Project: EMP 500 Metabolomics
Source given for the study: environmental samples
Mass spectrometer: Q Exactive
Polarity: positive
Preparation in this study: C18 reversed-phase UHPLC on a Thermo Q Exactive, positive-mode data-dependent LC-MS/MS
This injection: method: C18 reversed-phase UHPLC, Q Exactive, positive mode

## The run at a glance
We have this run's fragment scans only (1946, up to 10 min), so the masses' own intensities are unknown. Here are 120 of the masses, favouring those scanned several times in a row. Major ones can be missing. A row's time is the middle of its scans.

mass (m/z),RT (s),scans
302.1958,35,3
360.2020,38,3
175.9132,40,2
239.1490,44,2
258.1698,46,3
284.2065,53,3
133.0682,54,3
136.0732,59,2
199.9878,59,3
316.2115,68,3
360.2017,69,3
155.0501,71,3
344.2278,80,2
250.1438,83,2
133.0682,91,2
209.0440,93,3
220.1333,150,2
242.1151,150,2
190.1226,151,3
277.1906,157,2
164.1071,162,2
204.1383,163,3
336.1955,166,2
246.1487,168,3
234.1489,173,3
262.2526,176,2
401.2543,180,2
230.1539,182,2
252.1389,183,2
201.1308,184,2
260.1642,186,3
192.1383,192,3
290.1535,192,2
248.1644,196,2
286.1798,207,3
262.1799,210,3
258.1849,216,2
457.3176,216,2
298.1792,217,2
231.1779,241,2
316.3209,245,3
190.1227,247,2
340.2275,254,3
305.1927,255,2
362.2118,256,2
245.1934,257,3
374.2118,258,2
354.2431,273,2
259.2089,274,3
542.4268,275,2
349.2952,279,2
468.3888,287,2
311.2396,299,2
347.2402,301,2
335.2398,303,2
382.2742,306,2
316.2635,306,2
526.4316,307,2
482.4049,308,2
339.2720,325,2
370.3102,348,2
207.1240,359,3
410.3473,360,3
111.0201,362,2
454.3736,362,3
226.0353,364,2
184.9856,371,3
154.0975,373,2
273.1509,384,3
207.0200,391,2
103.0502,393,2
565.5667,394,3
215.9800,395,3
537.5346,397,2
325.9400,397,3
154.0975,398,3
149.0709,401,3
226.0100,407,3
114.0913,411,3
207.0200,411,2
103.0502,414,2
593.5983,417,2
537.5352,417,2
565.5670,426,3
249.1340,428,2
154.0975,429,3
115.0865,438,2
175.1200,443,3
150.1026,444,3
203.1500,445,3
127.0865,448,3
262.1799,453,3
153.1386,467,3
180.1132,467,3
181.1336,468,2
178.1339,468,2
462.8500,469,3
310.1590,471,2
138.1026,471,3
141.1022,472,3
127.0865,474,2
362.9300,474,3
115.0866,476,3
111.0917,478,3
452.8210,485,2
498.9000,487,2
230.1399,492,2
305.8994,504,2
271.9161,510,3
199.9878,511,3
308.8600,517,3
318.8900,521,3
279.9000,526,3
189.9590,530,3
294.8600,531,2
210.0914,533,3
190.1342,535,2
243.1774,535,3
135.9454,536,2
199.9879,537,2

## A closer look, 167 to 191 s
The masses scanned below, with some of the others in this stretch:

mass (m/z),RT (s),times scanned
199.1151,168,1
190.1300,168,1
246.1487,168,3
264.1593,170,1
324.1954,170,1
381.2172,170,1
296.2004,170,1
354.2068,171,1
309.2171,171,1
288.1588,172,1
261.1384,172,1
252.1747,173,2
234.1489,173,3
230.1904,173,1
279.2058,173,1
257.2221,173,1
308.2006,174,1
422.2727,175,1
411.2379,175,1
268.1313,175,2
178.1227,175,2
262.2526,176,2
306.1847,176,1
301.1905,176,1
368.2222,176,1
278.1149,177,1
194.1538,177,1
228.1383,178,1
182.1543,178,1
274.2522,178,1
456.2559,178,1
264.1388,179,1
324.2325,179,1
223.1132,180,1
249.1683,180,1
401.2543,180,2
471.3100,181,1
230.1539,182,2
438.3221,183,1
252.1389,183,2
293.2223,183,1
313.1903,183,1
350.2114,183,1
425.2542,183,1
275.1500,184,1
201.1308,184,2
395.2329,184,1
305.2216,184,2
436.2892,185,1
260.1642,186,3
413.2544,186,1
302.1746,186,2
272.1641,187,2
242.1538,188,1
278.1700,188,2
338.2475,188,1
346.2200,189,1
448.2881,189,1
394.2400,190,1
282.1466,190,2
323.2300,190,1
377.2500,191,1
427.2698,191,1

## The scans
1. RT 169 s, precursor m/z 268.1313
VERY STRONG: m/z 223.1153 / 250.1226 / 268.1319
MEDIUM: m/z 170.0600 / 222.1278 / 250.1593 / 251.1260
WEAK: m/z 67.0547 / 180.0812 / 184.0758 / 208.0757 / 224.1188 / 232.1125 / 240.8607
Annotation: Ion formula probably C12H23KNO3+. This ion alone may not settle the call.

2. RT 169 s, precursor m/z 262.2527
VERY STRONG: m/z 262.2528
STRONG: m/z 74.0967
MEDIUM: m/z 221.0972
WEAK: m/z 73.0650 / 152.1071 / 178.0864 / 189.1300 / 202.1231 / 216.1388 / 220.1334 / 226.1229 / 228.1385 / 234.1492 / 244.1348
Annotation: Ion formula probably C18H32N+.
Peak assignments: 74.0967 C4H12N+ | 262.2528 C18H32N+ precursor

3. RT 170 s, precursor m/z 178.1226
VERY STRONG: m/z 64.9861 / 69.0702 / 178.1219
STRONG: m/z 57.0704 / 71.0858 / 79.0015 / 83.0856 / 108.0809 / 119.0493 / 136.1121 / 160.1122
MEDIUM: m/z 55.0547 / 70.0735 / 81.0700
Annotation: C11H16NO+; most likely C11H15NO as [M+H]+. No structure assigned.
Peak assignments: 55.0547 C4H7+ | 57.0704 C4H9+ | 69.0702 C5H9+ | 71.0858 C5H11+ | 81.0700 C6H9+ (loss of C5H7NO) | 83.0856 C6H11+ (loss of C5H5NO) | 108.0809 C7H10N+ (loss of C4H6O) | 119.0493 C8H7O+ (loss of C3H9N) | 136.1121 C9H14N+ (loss of C2H2O) | 160.1122 C11H14N+ (loss of H2O) | 178.1219 C11H16NO+ precursor

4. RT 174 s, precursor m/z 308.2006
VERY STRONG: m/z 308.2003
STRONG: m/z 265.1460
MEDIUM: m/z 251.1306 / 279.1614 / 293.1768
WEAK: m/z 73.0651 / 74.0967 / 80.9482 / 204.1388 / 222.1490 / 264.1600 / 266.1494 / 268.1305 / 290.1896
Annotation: Ion formula probably C21H26NO+.
Peak assignments: 73.0651 C4H9O+ | 74.0967 C4H12N+ | 204.1388 C13H18NO+ | 251.1306 C17H17NO+• | 265.1460 C18H19NO+• | 279.1614 C19H21NO+• | 290.1896 C21H24N+ (loss of H2O) | 293.1768 C20H23NO+• | 308.2003 C21H26NO+ precursor

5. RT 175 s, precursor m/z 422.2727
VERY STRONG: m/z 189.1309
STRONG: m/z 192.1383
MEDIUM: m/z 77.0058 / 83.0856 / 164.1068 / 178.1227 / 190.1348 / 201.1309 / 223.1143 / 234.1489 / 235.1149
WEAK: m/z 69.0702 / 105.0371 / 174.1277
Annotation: Formula candidates: C24H40NO3S+ 0.89. Top candidate: [M+H]+ of C24H39NO3S. If C24H40NO3S+: peaks explained: 235.1149 C14H19OS+, 234.1489 C14H20NO2+, 223.1143 C13H19OS+, 201.1309 C11H21OS+, 192.1383 C12H18NO+, 189.1309 C10H21OS+, 178.1227 C11H16NO+, 164.1068 C10H14NO+, 83.0856 C6H11+, 77.0058 C2H5OS+. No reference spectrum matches.

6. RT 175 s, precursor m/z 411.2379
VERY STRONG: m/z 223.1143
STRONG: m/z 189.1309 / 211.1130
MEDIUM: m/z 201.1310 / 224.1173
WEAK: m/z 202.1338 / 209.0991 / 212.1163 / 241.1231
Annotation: Ion formula probably C22H35O7+. This ion alone may not settle the call. Some main peaks are unassigned, so the spectrum may be mixed.

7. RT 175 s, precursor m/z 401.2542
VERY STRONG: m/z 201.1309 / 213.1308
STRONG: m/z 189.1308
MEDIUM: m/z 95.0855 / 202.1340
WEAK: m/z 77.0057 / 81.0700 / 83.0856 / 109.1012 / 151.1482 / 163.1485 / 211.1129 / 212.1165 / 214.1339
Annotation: Possibly a dimer of the ion at 201.1309. Formula candidates: C22H41O2S2+ 0.40. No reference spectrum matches.

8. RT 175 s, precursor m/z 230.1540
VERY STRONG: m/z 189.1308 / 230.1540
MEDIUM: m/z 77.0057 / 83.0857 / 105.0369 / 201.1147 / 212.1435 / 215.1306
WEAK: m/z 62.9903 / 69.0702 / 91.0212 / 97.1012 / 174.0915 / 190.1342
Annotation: Ion formula C15H20NO+; adduct and structure open.

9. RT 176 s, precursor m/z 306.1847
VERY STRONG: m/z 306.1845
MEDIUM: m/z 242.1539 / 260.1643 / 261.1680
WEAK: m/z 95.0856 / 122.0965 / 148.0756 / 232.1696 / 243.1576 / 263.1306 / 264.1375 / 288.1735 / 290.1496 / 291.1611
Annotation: Ion formula probably C19H25NNaO+. This ion alone may not settle the call.
Peak assignments: 95.0856 C7H11+ | 122.0965 C8H12N+ | 148.0756 C9H10NO+ | 232.1696 C15H22NO+ (loss of C4H3Na) | 242.1539 C16H20NO+ (loss of C3H5Na) | 264.1375 C16H19NNaO+ (loss of C3H6) | 288.1735 C19H23NNa+ (loss of H2O) | 291.1611 C18H22NNaO+• | 306.1845 C19H25NNaO+ precursor

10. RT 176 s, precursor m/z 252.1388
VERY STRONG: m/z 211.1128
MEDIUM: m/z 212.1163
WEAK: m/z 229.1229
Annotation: Ion formula probably C17H18NO+. This ion alone may not settle the call.
Peak assignments: 211.1128 C15H15O+ (loss of C2H3N)

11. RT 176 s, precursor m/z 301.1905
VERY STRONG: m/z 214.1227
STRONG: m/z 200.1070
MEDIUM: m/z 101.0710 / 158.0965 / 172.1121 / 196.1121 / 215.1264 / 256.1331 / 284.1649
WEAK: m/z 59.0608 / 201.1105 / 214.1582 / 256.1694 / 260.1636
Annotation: Ion formula probably C18H25N2O2+.
Peak assignments: 101.0710 C4H9N2O+ | 158.0965 C11H12N+ | 172.1121 C12H14N+ | 196.1121 C14H14N+ | 200.1070 C13H14NO+ | 214.1227 C14H16NO+ (loss of C4H9NO) | 256.1331 C16H18NO2+ (loss of C2H7N) | 284.1649 C18H22NO2+ (loss of NH3)

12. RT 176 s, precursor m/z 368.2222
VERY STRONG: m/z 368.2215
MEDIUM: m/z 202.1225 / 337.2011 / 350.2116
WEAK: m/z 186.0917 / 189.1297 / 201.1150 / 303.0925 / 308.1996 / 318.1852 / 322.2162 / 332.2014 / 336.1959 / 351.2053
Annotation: Ion formula C23H30NO3+; adduct and structure open.
Peak assignments: 186.0917 C12H12NO+ | 201.1150 C13H15NO+• | 202.1225 C13H16NO+ | 308.1996 C21H26NO+ (loss of C2H4O2) | 318.1852 C22H24NO+ | 322.2162 C22H28NO+ (loss of CH2O2) | 332.2014 C23H26NO+ (loss of 2 H2O) | 336.1959 C22H26NO2+ (loss of CH4O) | 350.2116 C23H28NO2+ (loss of H2O) | 368.2215 C23H30NO3+ precursor

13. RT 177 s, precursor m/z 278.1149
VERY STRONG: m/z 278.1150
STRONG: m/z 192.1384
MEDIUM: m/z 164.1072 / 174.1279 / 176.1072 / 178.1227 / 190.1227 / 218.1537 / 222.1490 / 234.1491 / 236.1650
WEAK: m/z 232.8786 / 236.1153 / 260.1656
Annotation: Ion formula C16H17NNaO2+; adduct and structure open. This ion alone may not settle the call.

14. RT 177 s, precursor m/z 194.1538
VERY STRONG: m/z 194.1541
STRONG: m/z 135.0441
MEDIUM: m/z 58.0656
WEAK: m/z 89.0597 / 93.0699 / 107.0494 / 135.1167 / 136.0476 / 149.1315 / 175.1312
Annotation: Ion formula C12H20NO+; adduct and structure open. This scan alone may not settle the call.

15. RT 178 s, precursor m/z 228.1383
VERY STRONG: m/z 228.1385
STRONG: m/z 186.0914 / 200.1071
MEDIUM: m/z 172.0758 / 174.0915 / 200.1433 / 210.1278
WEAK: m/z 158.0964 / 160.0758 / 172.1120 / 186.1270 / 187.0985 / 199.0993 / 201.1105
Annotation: Ion formula C15H18NO+; adduct and structure open.
Peak assignments: 158.0964 C11H12N+ (loss of C4H6O) | 160.0758 C10H10NO+ (loss of C5H8) | 172.0758 C11H10NO+ (loss of C4H8) | 172.1120 C12H14N+ (loss of C3H4O) | 174.0915 C11H12NO+ (loss of C4H6) | 186.0914 C12H12NO+ (loss of C3H6) | 186.1270 C13H16N+ (loss of C2H2O) | 187.0985 C12H13NO+• | 199.0993 C13H13NO+• | 200.1071 C13H14NO+ (loss of C2H4) | 200.1433 C14H18N+ (loss of CO) | 210.1278 C15H16N+ (loss of H2O) | 228.1385 C15H18NO+ precursor

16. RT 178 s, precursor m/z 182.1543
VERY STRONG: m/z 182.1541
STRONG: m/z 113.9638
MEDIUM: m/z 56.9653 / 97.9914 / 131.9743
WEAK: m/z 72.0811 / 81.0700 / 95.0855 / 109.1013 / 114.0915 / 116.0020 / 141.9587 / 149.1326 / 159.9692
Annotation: Ion formula probably C11H20NO+.

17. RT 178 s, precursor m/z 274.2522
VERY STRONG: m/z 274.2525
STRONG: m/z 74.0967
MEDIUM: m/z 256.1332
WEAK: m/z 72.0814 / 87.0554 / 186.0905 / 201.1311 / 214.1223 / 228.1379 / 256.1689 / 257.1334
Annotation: Ion formula probably C19H32N+.
Peak assignments: 74.0967 C4H12N+ | 274.2525 C19H32N+ precursor

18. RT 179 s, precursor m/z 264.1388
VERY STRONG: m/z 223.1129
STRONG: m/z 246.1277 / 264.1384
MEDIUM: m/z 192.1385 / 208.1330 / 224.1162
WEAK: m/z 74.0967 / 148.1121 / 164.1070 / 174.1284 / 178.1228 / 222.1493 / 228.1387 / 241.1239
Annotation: Ion formula probably C18H18NO+. This scan alone may not settle the call.
Peak assignments: 223.1129 C16H15O+ (loss of C2H3N) | 246.1277 C18H16N+ (loss of H2O) | 264.1384 C18H18NO+ precursor

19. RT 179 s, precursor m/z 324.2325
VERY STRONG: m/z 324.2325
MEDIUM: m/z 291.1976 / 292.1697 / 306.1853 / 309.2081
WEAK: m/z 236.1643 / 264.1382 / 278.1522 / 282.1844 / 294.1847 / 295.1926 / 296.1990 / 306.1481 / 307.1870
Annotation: Ion formula probably C22H30NO+. This scan alone may not settle the call.

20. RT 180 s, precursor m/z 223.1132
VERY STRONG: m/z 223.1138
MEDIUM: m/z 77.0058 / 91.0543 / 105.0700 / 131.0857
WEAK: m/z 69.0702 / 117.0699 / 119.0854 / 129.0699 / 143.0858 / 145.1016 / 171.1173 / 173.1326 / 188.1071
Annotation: Ion formula C11H20NaOS+; adduct and structure open. This ion alone may not settle the call.

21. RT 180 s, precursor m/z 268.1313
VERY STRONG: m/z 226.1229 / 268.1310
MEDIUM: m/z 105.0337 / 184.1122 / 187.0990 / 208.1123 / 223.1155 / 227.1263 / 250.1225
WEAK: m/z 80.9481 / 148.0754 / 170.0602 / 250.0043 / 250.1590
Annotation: C15H19NNaO2+; most likely C15H19NO2 as [M+Na]+. No structure assigned. This ion alone may not settle the call.
Peak assignments: 105.0337 C7H5O+ | 148.0754 C9H10NO+ | 184.1122 C13H14N+ (loss of C2H5NaO2) | 208.1123 C15H14N+ | 226.1229 C15H16NO+ | 268.1310 C15H19NNaO2+ precursor

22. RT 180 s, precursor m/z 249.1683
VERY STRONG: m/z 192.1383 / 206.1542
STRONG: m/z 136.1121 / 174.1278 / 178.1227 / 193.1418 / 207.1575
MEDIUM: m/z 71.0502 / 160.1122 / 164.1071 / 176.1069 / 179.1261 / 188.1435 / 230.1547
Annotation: Ion formula C15H22NO2+; adduct and structure open. What was isolated is the M+1 isotope of that ion.

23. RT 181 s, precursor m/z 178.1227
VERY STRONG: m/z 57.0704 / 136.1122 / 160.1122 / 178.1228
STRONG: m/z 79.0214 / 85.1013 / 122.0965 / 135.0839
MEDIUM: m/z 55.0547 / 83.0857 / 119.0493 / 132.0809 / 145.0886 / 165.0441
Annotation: Ion formula C11H16NO+; adduct and structure open.
Peak assignments: 55.0547 C4H7+ | 57.0704 C4H9+ | 83.0857 C6H11+ (loss of C5H5NO) | 85.1013 C6H13+ (loss of C5H3NO) | 119.0493 C8H7O+ (loss of C3H9N) | 122.0965 C8H12N+ (loss of C3H4O) | 132.0809 C9H10N+ (loss of C2H6O) | 136.1122 C9H14N+ (loss of C2H2O) | 145.0886 C10H11N+• | 160.1122 C11H14N+ (loss of H2O) | 178.1228 C11H16NO+ precursor

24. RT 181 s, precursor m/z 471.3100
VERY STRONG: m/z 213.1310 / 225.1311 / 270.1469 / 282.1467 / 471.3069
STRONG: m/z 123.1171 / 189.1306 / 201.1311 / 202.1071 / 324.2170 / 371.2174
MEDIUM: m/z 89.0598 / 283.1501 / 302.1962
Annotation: Fragments with one fitting formula: 123.1171 C9H15+, 89.0598 C4H9O2+. No confident formula. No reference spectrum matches.

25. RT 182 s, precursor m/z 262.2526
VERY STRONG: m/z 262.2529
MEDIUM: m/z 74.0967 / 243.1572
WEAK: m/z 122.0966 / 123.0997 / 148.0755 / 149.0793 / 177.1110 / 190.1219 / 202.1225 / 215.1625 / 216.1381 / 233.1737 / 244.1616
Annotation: Ion formula probably C18H32N+.
Peak assignments: 74.0967 C4H12N+ | 122.0966 C8H12N+ | 262.2529 C18H32N+ precursor

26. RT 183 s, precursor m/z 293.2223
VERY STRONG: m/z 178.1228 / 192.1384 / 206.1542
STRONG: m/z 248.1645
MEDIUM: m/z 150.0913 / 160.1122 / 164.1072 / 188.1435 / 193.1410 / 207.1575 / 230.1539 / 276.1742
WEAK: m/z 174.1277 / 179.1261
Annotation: Ion formula probably C17H29N2O2+.
Peak assignments: 150.0913 C9H12NO+ | 160.1122 C11H14N+ | 164.1072 C10H14NO+ | 178.1228 C11H16NO+ | 188.1435 C13H18N+ | 192.1384 C12H18NO+ | 206.1542 C13H20NO+ (loss of C4H9NO) | 230.1539 C15H20NO+ | 248.1645 C15H22NO2+ (loss of C2H7N)

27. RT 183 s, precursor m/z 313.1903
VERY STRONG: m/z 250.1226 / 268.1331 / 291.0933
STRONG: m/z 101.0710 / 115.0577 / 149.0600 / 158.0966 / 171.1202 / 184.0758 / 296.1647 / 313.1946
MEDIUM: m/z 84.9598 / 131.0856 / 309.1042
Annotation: Precursor loses NH3 to 296.1647, C2H7N to 268.1331. Fragments with one fitting formula: 158.0966 C11H12N+, 131.0856 C10H11+, 101.0710 C4H9N2O+. No confident formula. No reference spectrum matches.

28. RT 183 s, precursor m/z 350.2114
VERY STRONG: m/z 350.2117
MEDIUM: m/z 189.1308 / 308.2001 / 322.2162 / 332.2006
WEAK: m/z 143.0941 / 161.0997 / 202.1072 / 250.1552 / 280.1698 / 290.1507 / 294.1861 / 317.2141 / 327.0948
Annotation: Ion formula probably C23H28NO2+.
Peak assignments: 280.1698 C19H22NO+ (loss of C4H6O) | 294.1861 C20H24NO+ (loss of C3H4O) | 308.2001 C21H26NO+ (loss of C2H2O) | 322.2162 C22H28NO+ (loss of CO) | 332.2006 C23H26NO+ (loss of H2O) | 350.2117 C23H28NO2+ precursor

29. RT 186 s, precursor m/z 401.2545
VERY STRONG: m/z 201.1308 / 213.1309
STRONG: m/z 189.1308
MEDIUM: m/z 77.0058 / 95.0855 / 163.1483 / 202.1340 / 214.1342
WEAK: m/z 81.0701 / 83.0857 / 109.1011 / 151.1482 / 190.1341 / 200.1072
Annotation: Ion formula probably C21H37O7+. This scan alone may not settle the call. Some main peaks are unassigned, so the spectrum may be mixed.

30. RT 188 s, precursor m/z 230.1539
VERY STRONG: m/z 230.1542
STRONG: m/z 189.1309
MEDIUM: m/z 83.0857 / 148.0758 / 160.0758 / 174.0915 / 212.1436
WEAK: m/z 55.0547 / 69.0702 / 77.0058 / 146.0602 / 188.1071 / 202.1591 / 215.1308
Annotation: Ion formula C15H20NO+; adduct and structure open.
Peak assignments: 55.0547 C4H7+ | 69.0702 C5H9+ | 83.0857 C6H11+ | 146.0602 C9H8NO+ (loss of C6H12) | 148.0758 C9H10NO+ (loss of C6H10) | 160.0758 C10H10NO+ (loss of C5H10) | 174.0915 C11H12NO+ (loss of C4H8) | 188.1071 C12H14NO+ (loss of C3H6) | 202.1591 C14H20N+ (loss of CO) | 212.1436 C15H18N+ (loss of H2O) | 230.1542 C15H20NO+ precursor

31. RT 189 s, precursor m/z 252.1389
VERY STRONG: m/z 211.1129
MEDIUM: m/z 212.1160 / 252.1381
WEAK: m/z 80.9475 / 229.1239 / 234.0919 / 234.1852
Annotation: Ion formula probably C17H18NO+. This scan alone may not settle the call.
Peak assignments: 211.1129 C15H15O+ (loss of C2H3N) | 252.1381 C17H18NO+ precursor

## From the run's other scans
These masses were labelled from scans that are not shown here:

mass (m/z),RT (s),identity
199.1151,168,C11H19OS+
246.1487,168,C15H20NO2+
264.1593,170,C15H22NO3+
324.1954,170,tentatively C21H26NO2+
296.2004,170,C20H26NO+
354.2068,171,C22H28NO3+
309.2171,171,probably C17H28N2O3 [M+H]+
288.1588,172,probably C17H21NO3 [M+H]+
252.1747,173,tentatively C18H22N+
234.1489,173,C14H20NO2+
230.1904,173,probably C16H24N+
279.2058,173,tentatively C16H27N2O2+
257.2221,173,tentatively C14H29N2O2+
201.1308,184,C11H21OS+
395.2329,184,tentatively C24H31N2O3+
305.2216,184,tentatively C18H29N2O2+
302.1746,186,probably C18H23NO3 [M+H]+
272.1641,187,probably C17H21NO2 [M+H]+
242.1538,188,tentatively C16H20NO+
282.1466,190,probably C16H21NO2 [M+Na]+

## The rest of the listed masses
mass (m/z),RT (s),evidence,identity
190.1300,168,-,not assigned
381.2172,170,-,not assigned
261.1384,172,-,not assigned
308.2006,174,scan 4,tentatively C21H26NO+
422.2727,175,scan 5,not assigned
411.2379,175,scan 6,tentatively C22H35O7+ (the spectrum may be mixed)
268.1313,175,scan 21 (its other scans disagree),probably C15H19NO2 [M+Na]+
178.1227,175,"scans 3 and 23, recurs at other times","probably C11H15NO [M+H]+ (perhaps background, or a peak's tail)"
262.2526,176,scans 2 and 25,tentatively C18H32N+
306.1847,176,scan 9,tentatively C19H25NNaO+
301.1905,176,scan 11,tentatively C18H25N2O2+
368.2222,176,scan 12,C23H30NO3+
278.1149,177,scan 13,probably C16H17NNaO2+
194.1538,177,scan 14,probably C12H20NO+
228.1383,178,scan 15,C15H18NO+
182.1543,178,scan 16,tentatively C11H20NO+
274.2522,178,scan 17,tentatively C19H32N+
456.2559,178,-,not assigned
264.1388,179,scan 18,tentatively C18H18NO+
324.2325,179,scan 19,tentatively C22H30NO+
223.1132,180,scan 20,probably C11H20NaOS+
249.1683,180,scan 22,perhaps an isotope peak of C15H22NO2+
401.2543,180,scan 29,tentatively C21H37O7+ (the spectrum may be mixed)
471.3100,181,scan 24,not assigned
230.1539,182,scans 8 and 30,probably C15H20NO+
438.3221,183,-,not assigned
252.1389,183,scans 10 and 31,tentatively C17H18NO+
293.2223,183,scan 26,tentatively C17H29N2O2+
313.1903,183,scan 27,not assigned
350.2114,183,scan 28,tentatively C23H28NO2+
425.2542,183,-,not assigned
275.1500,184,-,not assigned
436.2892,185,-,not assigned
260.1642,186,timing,probably [M+H]+ of the molecule that gives 282.1466 (C16H21NO2)
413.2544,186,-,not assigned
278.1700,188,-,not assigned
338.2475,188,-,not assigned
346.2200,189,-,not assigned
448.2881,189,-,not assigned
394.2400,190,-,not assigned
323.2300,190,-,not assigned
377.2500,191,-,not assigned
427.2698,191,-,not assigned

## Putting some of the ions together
- At 190 s, 2 masses probably come from one molecule, C16H21NO2: 282.1466 [M+Na]+ and 260.1642 [M+H]+.